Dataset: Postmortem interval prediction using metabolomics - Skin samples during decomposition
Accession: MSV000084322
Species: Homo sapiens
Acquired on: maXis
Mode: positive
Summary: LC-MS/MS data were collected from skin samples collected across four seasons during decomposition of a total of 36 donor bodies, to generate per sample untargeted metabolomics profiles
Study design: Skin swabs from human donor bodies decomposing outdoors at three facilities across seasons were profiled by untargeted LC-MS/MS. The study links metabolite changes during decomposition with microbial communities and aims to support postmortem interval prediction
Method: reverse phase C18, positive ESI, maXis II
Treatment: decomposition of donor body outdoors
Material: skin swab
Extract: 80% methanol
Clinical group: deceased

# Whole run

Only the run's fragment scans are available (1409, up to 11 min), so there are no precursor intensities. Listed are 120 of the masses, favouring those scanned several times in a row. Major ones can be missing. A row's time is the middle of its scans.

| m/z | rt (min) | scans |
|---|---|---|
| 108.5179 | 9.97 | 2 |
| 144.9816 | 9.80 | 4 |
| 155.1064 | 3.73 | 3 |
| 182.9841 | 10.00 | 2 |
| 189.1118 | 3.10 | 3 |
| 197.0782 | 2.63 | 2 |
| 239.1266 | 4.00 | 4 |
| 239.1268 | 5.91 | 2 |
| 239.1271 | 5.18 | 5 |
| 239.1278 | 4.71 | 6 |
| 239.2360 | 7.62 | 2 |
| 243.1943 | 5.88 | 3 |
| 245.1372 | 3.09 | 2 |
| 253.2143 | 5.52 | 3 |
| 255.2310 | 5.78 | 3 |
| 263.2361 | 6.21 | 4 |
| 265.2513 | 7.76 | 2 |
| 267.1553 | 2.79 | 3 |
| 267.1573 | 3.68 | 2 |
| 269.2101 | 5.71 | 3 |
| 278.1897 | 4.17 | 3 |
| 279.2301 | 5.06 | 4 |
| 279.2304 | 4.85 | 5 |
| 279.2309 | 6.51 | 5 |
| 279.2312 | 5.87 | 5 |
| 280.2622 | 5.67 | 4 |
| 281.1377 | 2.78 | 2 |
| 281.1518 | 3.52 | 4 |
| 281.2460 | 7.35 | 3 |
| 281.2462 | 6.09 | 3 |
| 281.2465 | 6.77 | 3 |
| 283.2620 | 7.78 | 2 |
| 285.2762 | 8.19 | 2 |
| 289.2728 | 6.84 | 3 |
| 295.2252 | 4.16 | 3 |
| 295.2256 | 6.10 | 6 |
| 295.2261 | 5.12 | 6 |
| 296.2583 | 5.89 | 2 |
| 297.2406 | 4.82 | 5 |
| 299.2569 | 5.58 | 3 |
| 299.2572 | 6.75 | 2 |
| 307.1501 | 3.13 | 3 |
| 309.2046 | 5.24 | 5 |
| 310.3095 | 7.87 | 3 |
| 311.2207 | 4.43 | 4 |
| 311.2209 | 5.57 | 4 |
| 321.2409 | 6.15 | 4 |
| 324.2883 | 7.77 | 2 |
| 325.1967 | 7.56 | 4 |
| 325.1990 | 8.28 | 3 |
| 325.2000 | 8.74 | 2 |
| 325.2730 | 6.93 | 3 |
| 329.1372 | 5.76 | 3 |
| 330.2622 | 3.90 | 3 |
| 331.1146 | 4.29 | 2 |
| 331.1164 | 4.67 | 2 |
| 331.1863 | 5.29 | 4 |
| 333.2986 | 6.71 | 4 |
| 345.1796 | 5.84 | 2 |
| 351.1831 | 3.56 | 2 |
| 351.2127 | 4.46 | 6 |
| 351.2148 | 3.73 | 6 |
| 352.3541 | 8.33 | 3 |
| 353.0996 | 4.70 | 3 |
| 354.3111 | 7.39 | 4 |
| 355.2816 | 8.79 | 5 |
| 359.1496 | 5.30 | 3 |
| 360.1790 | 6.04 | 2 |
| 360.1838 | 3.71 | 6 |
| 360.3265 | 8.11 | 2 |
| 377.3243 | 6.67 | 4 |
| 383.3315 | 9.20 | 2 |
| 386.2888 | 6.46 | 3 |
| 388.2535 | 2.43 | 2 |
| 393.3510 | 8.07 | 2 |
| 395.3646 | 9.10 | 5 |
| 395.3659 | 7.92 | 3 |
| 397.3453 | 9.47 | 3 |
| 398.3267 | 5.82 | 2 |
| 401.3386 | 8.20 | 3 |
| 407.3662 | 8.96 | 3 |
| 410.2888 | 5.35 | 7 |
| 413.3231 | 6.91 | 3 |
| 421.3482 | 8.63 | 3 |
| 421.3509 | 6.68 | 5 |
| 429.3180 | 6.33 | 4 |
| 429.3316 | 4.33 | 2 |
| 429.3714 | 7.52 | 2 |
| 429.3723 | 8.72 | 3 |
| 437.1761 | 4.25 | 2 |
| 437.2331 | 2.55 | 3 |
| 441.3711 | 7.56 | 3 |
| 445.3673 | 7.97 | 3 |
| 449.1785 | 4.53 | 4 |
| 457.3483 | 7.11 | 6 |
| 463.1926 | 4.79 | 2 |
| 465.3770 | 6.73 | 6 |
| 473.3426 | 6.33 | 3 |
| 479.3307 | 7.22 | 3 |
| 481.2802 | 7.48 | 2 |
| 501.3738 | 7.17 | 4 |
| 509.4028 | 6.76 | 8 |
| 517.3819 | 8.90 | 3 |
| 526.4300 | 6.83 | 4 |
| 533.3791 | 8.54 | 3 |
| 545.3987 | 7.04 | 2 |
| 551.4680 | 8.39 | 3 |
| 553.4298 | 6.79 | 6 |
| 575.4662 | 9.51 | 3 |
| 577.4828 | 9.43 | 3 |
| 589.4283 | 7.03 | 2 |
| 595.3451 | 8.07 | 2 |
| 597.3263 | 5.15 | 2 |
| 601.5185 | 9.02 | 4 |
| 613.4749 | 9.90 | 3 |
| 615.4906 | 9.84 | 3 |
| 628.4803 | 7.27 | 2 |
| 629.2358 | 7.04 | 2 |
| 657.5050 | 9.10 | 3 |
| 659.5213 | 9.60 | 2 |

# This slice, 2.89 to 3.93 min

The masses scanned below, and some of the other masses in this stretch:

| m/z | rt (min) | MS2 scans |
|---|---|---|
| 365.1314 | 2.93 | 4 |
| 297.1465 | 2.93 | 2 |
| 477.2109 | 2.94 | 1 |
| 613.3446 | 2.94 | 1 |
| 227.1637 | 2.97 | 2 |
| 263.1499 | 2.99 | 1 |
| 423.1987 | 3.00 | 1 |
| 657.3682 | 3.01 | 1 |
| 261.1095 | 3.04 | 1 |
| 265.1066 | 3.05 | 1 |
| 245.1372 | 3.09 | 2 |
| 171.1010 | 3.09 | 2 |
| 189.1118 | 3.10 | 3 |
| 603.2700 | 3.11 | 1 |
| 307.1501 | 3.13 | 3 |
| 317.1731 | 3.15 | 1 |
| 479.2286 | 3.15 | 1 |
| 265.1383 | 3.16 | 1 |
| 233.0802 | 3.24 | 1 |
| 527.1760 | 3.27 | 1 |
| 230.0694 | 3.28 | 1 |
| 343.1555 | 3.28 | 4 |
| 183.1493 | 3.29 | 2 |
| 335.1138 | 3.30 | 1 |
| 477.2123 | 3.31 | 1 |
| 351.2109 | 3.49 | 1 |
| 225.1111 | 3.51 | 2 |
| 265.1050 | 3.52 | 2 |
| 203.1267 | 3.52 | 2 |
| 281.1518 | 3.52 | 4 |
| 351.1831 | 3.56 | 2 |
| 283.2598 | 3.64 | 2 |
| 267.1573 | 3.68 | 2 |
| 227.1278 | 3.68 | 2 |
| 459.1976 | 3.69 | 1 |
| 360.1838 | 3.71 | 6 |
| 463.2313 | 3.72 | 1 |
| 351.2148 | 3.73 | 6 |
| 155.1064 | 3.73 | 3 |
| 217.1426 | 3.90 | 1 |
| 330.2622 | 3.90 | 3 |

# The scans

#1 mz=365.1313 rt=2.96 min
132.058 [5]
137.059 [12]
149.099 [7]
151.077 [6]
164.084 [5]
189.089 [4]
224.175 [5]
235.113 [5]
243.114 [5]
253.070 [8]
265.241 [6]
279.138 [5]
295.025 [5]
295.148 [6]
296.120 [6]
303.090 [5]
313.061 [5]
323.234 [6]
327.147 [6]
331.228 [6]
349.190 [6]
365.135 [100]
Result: Best ion formula, uncertain: C20H22NaO5+. This ion alone may not settle the call.

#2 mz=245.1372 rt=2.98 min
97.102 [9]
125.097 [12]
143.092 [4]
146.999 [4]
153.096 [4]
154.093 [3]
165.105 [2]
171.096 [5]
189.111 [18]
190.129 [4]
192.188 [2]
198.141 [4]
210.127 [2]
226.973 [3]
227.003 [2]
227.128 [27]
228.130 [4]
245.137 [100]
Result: Best ion formula, uncertain: C12H21O5+. A better scan would help confirm this.
Annotated peaks: 245.137: C12H21O5+ (precursor); 227.128: C12H19O4+ (H2O lost); 189.111: C9H17O4+ (C3H4O lost); 125.097: C8H13O+ (C4H8O4 lost); 97.102: C7H13+ (C5H8O5 lost)

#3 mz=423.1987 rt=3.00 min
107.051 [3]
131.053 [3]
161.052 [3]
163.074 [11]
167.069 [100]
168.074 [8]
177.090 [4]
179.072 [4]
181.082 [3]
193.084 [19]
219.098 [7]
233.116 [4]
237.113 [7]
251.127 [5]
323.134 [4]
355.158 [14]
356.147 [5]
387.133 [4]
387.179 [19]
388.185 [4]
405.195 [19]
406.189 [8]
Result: Tentatively 5,5'-Dimethoxysecoisolariciresinol, COc1cc(CC(CO)C(CO)Cc2cc(OC)c(O)c(OC)c2)cc(OC)c1O (C22H30O8, [M+H]+).
Structure candidates for C22H30O8 [M+H]+, most likely first: 0.56 5,5'-Dimethoxysecoisolariciresinol, COc1cc(CC(CO)C(CO)Cc2cc(OC)c(O)c(OC)c2)cc(OC)c1O; 0.44 none of these
Annotated peaks: 405.195: C22H29O7+ (H2O lost); 387.179: C22H27O6+ (2 H2O lost); 251.127: C14H19O4+ (C8H12O4 lost); 237.113: C13H17O4+ (C9H14O4 lost); 233.116: C14H17O3+ (C8H14O5 lost); 167.069: C9H11O3+; 163.074: C10H11O2+

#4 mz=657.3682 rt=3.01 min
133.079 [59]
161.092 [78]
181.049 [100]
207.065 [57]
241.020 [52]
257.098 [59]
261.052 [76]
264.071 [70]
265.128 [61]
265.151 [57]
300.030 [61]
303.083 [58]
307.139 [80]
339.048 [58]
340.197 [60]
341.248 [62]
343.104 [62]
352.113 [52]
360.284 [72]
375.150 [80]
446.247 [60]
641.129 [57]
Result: Tentatively HO-PEG14-OH, OCCOCCOCCOCCOCCOCCOCCOCCOCCOCCOCCOCCOCCOCCO (C28H58O15, [M+Na]+). This ion alone may not settle the call.
Annotated peaks: 375.150: C13H27O12+; 343.104: C15H19O9+; 265.128: C11H21O7+; 241.020: C6H9O10+

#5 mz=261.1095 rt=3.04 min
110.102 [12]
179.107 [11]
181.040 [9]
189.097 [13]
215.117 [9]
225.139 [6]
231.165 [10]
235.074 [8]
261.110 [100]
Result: Best ion formula, uncertain: C13H18NaO4+. This ion alone may not settle the call.

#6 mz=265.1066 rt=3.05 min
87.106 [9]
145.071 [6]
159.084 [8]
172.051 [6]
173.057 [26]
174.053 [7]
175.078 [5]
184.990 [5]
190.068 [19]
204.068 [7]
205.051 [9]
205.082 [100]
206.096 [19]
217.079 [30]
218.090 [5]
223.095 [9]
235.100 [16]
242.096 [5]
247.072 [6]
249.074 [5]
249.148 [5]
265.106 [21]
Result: Composition C14H17O5+; not identified further. A better scan would help confirm this. Some main peaks are unassigned, so the spectrum may be mixed.

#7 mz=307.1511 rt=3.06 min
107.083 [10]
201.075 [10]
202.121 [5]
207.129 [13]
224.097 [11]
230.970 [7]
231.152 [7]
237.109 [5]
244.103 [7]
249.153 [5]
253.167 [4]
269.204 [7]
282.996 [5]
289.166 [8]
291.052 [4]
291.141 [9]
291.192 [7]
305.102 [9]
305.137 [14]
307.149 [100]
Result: Best ion formula, uncertain: C15H24NaO5+. This ion alone may not settle the call.

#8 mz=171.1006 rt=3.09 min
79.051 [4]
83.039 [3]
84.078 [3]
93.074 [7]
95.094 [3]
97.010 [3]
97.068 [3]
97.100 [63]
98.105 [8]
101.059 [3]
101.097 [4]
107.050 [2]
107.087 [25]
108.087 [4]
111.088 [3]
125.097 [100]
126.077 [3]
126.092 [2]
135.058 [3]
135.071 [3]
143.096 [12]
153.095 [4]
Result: C9H15O3+; most likely C9H14O3 as [M+H]+. No structure assigned. A better scan would help confirm this.
Structure candidates, most likely first: 0.10 Azelaic acid, O=C(O)CCCCCCCC(=O)O as [M+H-H2O]+; 0.03 2-ethyl-2,4-dimethyl-3H-furan-3-carboxylic acid, CCC1(C)OC=C(C)C1C(=O)O as [M+H]+; 0.03 2,2,5,5-tetramethyl-4-oxooxolane-3-carbaldehyde, CC1(C)OC(C)(C)C(C=O)C1=O as [M+H]+; 0.84 none of these
Annotated peaks: 125.097: C8H13O+ (CH2O2 lost); 107.087: C8H11+ (CH2O2 + H2O lost); 101.097: C6H13O+ (C3H2O2 lost); 97.100: C7H13+ (C2H2O3 lost)

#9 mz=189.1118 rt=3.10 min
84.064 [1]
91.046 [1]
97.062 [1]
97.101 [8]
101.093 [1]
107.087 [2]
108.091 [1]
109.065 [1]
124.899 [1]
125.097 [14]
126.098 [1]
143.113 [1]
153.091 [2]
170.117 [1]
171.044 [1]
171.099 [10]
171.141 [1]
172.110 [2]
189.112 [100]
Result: C9H17O4+; most likely C9H16O4 as [M+H]+. No structure assigned. A better scan would help confirm this.
Structure candidates for C9H16O4 [M+H]+, most likely first: 0.36 Azelaic acid, O=C(O)CCCCCCCC(=O)O; 0.64 none of these
Annotated peaks: 189.112: C9H17O4+ (precursor); 153.091: C9H13O2+ (2 H2O lost); 125.097: C8H13O+ (CH2O2 + H2O lost); 109.065: C7H9O+; 107.087: C8H11+; 97.101: C7H13+ (C2H4O4 lost)

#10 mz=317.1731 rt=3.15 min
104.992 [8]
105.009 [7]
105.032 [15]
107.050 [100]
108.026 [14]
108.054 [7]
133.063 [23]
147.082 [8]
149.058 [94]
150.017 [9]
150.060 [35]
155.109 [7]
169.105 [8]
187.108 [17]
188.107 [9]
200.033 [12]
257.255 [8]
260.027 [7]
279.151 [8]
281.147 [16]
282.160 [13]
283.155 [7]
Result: Best ion formula, uncertain: C19H25O4+. A better scan would help confirm this.
Annotated peaks: 149.058: C9H9O2+ (C10H16O2 lost); 147.082: C10H11O+ (C9H14O3 lost); 133.063: C9H9O+ (C10H16O3 lost); 107.050: C7H7O+

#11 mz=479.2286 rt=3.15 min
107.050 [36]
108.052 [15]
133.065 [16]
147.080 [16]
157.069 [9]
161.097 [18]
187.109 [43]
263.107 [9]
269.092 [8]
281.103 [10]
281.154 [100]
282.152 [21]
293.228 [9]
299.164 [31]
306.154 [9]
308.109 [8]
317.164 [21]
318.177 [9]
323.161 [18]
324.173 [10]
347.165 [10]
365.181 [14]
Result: [M+H]+ of C25H34O9; a weak lead is OCC1OC(OC(CCc2ccc(O)cc2)CC(O)CCc2ccc(O)cc2)C(O)C(O)C1O or something close to it.
Structure candidates for C25H34O9 [M+H]+, most likely first: 0.31 OCC1OC(OC(CCc2ccc(O)cc2)CC(O)CCc2ccc(O)cc2)C(O)C(O)C1O; 0.04 OCC1OC(OC(CCc2ccc(O)cc2)C(O)CCCc2ccc(O)cc2)C(O)C(O)C1O; 0.65 none of these
Annotated peaks: 365.181: C16H29O9+ (C9H6 lost); 347.165: C23H23O3+; 299.164: C19H23O3+ (C6H12O6 lost); 293.228: C22H29+ (C3H6O9 lost); 281.154: C19H21O2+ (C6H14O7 lost); 281.103: C14H17O6+ (C11H18O3 lost); 263.107: C18H15O2+; 161.097: C11H13O+; 147.080: C10H11O+; 133.065: C9H9O+; 107.050: C7H7O+

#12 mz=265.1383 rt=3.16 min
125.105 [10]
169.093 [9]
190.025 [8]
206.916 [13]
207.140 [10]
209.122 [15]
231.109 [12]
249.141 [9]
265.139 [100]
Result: Best ion formula, uncertain: C13H22NaO4+. This ion alone may not settle the call.

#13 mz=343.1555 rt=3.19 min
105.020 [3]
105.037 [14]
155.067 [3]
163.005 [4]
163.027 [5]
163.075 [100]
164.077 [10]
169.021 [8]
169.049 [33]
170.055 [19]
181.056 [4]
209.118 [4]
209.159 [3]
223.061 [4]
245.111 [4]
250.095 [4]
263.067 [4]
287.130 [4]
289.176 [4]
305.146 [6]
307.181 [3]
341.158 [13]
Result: Likely Di(propylene glycol) dibenzoate, CC(COCC(C)OC(=O)c1ccccc1)OC(=O)c1ccccc1 or a close isomer (C20H22O5, [M+H]+).
Structure candidates for C20H22O5 [M+H]+, most likely first: 0.43 Di(propylene glycol) dibenzoate, CC(COCC(C)OC(=O)c1ccccc1)OC(=O)c1ccccc1; 0.57 none of these
Annotated peaks: 209.118: C12H17O3+ (C8H6O2 lost); 169.049: C8H9O4+ (C12H14O lost); 163.075: C10H11O2+ (C10H12O3 lost)

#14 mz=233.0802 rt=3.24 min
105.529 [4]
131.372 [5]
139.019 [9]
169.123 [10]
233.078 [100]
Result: Best ion formula, uncertain: C11H14NaO4+. This ion alone may not settle the call.

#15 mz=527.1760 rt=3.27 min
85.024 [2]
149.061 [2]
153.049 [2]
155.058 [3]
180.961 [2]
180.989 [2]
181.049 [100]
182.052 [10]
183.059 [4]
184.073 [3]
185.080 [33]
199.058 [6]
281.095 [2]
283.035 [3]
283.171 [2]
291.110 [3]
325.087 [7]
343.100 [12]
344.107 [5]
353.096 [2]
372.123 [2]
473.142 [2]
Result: [M+H]+ of C24H30O13; a weak lead is COc1cc(C(=O)OCC2OC(Oc3cc(OC)c(OC)c(OC)c3)C(O)C(O)C2O)cc(OC)c1O or something close to it.
Structure candidates for C24H30O13 [M+H]+, most likely first: 0.12 COc1cc(C(=O)OCC2OC(Oc3cc(OC)c(OC)c(OC)c3)C(O)C(O)C2O)cc(OC)c1O; 0.04 COc1cc(OC)c(OC2OC(COC(=O)c3cc(OC)c(O)c(OC)c3)C(O)C(O)C2O)c(OC)c1 (in silico); 0.84 none of these
Annotated peaks: 343.100: C15H19O9+ (C9H12O4 lost); 185.080: C9H13O4+; 181.049: C9H9O4+

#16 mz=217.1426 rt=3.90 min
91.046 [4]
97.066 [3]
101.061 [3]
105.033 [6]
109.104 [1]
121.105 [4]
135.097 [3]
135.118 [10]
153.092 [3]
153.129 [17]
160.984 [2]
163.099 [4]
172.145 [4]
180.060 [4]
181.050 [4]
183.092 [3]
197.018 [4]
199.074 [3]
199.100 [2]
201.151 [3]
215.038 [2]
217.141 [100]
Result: Best ion formula, uncertain: C11H21O4+.
Structure candidates for C11H20O4 [M+H]+, most likely first: 0.16 Undecanedioic acid, O=C(O)CCCCCCCCCC(=O)O; 0.04 2,3-dimethylnonanedioic acid, CC(CCCCCC(=O)O)C(C)C(=O)O; 0.80 none of these
Annotated peaks: 217.141: C11H21O4+ (precursor); 153.129: C10H17O+ (CH2O2 + H2O lost); 153.092: C9H13O2+; 135.118: C10H15+; 105.033: C7H5O+; 101.061: C5H9O2+ (C6H12O2 lost); 97.066: C6H9O+ (C5H12O3 lost)

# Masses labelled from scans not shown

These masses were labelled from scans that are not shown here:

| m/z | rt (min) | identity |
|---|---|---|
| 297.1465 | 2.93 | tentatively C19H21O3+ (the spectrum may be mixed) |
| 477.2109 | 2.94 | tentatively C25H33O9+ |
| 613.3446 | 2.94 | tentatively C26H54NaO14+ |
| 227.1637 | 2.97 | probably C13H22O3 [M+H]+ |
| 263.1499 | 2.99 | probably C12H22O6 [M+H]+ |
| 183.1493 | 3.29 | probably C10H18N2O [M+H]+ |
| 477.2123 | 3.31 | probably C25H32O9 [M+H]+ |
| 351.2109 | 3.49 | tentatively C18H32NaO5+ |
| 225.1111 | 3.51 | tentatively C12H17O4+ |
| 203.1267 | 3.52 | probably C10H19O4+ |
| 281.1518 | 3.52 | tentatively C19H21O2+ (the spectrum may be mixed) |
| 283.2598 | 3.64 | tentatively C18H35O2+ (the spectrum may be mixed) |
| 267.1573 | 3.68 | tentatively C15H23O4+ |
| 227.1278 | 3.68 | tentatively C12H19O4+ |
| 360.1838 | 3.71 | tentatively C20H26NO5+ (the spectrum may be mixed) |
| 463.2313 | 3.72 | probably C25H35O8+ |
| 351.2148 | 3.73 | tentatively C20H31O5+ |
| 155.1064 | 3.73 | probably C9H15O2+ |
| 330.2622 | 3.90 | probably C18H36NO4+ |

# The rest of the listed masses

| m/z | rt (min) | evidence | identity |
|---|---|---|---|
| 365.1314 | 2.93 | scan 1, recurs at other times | tentatively C20H22NaO5+ (perhaps background, or a peak's tail) |
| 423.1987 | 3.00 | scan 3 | tentatively 5,5'-Dimethoxysecoisolariciresinol, C22H30O8 [M+H]+ |
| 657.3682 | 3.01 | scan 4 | tentatively HO-PEG14-OH, C28H58O15 [M+Na]+, usually a lab contaminant |
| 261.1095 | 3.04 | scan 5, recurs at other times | tentatively C13H18NaO4+ (perhaps background, or a peak's tail) |
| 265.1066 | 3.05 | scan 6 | probably C14H17O5+ (the spectrum may be mixed) |
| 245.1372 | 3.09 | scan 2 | tentatively C12H21O5+ |
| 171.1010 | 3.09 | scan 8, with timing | probably [M+H-H2O]+ of the molecule that gives 189.1118 (C9H16O4) |
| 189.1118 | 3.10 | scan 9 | probably C9H16O4 [M+H]+ |
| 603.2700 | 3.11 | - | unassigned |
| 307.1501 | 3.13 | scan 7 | tentatively C15H24NaO5+ |
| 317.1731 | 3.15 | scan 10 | tentatively C19H25O4+ |
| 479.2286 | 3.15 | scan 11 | tentatively OCC1OC(OC(CCc2ccc(O)cc2)CC(O)CCc2ccc(O)cc2)C(O)C(O)C1O or an isomer, C25H34O9 [M+H]+ |
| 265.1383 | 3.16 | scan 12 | tentatively C13H22NaO4+ |
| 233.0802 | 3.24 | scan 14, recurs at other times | tentatively C11H14NaO4+ (perhaps background, or a peak's tail) |
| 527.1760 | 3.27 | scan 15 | tentatively COc1cc(C(=O)OCC2OC(Oc3cc(OC)c(OC)c(OC)c3)C(O)C(O)C2O)cc(OC)c1O or an isomer, C24H30O13 [M+H]+ |
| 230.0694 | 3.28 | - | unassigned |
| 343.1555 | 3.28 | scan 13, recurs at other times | likely Di(propylene glycol) dibenzoate or an isomer, C20H22O5 [M+H]+, usually a lab contaminant (perhaps background, or a peak's tail) |
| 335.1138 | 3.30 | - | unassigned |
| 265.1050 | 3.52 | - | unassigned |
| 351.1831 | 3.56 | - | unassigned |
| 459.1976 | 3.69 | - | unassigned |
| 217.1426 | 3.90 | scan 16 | tentatively C11H21O4+ |

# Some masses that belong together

- At 3.10 min, 2 masses probably come from one molecule, C9H16O4: 189.1118 [M+H]+ and 171.1010 [M+H-H2O]+.